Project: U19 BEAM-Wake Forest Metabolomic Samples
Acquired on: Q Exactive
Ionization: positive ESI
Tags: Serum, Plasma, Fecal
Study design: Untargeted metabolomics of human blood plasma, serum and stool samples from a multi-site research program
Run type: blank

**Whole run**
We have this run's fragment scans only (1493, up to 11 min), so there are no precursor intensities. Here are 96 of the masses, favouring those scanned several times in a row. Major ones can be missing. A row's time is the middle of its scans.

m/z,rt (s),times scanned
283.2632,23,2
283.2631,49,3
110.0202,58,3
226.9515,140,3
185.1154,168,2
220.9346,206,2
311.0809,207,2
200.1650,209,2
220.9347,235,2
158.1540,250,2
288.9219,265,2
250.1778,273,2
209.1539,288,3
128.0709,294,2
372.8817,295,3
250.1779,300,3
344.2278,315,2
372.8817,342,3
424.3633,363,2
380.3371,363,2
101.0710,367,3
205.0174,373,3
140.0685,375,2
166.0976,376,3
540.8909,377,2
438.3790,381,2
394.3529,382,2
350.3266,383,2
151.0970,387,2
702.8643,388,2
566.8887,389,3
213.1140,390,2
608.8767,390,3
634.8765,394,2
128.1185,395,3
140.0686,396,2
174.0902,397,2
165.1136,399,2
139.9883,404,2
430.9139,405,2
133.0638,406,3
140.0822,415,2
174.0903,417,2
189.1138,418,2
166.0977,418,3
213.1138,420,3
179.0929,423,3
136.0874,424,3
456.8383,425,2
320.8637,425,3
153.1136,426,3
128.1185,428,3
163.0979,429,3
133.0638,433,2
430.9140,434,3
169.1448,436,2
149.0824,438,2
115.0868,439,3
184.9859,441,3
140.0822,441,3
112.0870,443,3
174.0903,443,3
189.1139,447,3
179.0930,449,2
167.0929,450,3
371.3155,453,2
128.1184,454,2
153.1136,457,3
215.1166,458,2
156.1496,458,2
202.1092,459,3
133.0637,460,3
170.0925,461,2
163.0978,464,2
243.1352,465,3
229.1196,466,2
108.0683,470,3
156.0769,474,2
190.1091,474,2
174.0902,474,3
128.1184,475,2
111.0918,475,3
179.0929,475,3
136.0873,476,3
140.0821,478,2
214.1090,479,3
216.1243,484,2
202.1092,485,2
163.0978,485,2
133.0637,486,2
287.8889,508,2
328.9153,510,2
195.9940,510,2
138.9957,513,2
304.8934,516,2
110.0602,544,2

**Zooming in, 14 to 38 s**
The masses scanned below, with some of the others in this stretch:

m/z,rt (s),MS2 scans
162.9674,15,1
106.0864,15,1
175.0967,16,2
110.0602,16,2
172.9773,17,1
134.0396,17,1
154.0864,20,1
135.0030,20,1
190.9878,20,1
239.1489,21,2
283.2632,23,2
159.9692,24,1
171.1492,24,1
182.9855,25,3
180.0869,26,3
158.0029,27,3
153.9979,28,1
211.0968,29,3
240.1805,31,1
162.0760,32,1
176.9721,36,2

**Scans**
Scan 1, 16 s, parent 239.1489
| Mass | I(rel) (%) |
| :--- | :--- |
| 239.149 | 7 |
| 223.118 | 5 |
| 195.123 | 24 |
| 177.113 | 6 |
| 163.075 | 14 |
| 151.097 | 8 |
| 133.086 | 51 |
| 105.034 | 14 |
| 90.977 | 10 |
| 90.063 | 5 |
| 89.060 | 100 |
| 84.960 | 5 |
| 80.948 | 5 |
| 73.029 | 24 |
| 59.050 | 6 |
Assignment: [M+H]+ of C10H22O6; best candidate, uncertain: pentaethylene glycol, OCCOCCOCCOCCOCCO. Estimated probability 0.60. Likely class: Organooxygen compounds.
Peak assignments:
  59.050: C3H7O+
  73.029: C3H5O2+
  89.060: C4H9O2+
  105.034: C7H5O+
  133.086: C6H13O3+
  151.097: C6H15O4+
  177.113: C8H17O4+
  195.123: C8H19O5+
  223.118: C9H19O6+
  239.149: C10H23O6+ precursor
Chance of each structure for C10H22O6 [M+H]+:
  60% pentaethylene glycol, OCCOCCOCCOCCOCCO
  40% not listed

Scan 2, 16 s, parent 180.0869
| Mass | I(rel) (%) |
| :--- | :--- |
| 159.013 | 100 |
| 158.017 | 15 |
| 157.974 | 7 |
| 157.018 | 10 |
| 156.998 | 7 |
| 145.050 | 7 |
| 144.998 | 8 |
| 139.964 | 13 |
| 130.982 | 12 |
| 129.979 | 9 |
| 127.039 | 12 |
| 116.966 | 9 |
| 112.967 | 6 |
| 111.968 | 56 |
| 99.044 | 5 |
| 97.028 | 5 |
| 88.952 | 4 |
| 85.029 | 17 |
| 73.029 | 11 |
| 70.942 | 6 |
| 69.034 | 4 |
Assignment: Ion C6H14NO5+, likely [M+NH4]+ of C6H10O5; structure open. Much of the strong signal is not assigned to this ion.

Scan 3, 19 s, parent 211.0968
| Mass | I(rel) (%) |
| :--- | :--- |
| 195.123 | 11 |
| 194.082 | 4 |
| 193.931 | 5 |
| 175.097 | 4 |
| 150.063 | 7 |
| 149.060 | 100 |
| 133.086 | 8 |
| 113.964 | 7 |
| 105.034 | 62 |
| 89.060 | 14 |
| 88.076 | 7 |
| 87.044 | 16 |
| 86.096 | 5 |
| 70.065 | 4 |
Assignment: Tentatively 2-(2-Hydroxyethoxy)ethyl benzoate, O=C(OCCOCCO)c1ccccc1 or a related isomer (C11H14O4, [M+H]+). Estimated probability 0.52. Likely class: Benzene and substituted derivatives.
Peak assignments:
  87.044: C4H7O2+
  89.060: C4H9O2+
  105.034: C7H5O+
  149.060: C9H9O2+
Chance of each structure for C11H14O4 [M+H]+:
  43% 2-(2-Hydroxyethoxy)ethyl benzoate, O=C(OCCOCCO)c1ccccc1
  57% not listed

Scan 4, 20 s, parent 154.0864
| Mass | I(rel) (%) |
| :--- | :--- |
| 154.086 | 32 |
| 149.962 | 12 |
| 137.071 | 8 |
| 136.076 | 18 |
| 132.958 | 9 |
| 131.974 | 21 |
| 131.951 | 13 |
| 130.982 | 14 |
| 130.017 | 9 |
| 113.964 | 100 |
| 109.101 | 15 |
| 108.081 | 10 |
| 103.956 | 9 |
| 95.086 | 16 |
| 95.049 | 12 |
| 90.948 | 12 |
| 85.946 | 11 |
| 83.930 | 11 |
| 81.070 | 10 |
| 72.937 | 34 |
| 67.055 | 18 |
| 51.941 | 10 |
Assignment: The ion is C8H12NO2+. This scan alone may not settle the call. Much of the strong signal is not assigned to this ion.

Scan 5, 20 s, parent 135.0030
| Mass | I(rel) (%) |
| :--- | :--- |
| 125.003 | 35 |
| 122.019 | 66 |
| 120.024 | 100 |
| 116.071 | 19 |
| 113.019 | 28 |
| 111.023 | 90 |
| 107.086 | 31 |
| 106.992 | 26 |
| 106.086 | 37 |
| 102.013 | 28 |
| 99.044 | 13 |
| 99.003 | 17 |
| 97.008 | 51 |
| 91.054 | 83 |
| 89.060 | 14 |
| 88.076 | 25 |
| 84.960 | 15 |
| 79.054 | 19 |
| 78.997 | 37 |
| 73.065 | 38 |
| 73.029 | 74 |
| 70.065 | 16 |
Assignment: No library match. Formula: undetermined.

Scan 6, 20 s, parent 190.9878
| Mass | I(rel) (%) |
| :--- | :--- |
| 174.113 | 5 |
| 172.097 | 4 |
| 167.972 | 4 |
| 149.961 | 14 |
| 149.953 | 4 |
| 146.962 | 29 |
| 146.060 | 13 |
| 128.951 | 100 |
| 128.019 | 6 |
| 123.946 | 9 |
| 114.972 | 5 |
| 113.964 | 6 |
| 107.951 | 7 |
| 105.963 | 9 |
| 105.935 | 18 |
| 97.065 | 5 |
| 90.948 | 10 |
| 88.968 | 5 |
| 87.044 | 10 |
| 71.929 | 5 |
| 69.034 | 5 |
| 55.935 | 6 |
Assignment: Reads as inorganic or metal-containing ion. Estimated probability 0.80.

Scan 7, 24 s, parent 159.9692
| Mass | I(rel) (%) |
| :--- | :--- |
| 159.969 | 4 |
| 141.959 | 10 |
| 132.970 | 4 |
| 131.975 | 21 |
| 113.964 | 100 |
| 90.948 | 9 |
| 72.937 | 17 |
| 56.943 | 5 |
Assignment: Reads as inorganic or metal-containing ion. Estimated probability 0.80.

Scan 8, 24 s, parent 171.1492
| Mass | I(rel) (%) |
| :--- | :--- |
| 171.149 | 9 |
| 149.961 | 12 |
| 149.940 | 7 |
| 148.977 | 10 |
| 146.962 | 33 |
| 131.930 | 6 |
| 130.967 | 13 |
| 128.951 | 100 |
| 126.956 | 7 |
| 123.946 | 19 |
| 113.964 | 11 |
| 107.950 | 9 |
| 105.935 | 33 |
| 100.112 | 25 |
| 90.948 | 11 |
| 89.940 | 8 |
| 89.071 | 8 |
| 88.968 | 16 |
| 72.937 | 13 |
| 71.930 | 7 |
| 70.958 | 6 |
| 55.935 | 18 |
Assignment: Ion formula probably C9H19N2O+. Much of the strong signal is not assigned to this ion.

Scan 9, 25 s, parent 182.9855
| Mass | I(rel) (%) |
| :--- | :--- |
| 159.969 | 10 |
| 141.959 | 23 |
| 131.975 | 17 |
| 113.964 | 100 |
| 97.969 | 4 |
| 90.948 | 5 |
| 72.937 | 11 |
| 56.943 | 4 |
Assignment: Reads as inorganic or metal-containing ion. Estimated probability 0.80.

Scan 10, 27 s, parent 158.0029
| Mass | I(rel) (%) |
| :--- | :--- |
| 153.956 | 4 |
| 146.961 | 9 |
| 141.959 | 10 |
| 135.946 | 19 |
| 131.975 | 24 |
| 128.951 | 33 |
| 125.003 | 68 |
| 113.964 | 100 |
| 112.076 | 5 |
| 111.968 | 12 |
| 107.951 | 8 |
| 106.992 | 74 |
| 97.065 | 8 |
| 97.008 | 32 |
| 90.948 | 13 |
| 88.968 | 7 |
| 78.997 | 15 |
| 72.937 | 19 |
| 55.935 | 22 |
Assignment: Probably not a sample metabolite as such: iron adduct ion, FeC5H10O2+. Estimated probability 0.97.

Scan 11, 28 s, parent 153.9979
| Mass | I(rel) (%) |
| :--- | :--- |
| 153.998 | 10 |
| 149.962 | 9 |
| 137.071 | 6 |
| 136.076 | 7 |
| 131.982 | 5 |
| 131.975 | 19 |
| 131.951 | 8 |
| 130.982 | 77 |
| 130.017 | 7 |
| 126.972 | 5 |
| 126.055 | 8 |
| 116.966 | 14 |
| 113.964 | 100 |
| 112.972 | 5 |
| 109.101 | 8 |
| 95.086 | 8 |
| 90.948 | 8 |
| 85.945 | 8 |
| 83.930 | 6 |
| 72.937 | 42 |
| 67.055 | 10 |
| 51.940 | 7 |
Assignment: Reads as inorganic or metal-containing ion. Estimated probability 0.80.

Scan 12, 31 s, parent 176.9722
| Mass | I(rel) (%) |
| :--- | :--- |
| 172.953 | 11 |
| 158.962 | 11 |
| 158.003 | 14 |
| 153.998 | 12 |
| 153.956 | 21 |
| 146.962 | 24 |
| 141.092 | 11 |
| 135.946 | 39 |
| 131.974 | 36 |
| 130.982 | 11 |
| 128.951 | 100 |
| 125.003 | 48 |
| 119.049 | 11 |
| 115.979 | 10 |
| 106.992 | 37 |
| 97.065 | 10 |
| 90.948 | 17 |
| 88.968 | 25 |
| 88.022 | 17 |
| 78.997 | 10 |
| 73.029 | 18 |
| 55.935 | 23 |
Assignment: Reads as inorganic or metal-containing ion. Estimated probability 0.80.

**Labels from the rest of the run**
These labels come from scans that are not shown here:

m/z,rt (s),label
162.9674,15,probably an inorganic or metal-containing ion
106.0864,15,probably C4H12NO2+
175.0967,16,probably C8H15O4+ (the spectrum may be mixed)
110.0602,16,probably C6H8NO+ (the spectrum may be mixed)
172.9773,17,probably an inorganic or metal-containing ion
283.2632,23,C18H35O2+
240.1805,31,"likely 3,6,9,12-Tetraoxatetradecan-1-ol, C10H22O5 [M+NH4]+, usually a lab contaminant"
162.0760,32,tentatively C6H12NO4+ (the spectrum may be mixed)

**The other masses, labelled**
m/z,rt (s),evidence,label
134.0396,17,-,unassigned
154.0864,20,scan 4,probably C8H12NO2+ (the spectrum may be mixed)
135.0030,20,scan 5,unassigned
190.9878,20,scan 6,probably an inorganic or metal-containing ion
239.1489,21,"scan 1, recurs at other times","tentatively pentaethylene glycol, C10H22O6 [M+H]+, usually a lab contaminant (perhaps background, or a peak's tail)"
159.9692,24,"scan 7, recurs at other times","probably an inorganic or metal-containing ion (perhaps background, or a peak's tail)"
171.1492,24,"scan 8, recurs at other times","tentatively C9H19N2O+ (the spectrum may be mixed) (perhaps background, or a peak's tail)"
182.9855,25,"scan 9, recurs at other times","probably an inorganic or metal-containing ion (perhaps background, or a peak's tail)"
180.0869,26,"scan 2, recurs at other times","probably C6H10O5 [M+NH4]+ (the spectrum may be mixed) (perhaps background, or a peak's tail)"
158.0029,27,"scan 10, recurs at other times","probably an iron adduct ion (perhaps background, or a peak's tail)"
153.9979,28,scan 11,probably an inorganic or metal-containing ion
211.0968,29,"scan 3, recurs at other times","tentatively 2-(2-Hydroxyethoxy)ethyl benzoate or an isomer, C11H14O4 [M+H]+, usually a lab contaminant (perhaps background, or a peak's tail)"
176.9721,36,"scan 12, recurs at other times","probably an inorganic or metal-containing ion (perhaps background, or a peak's tail)"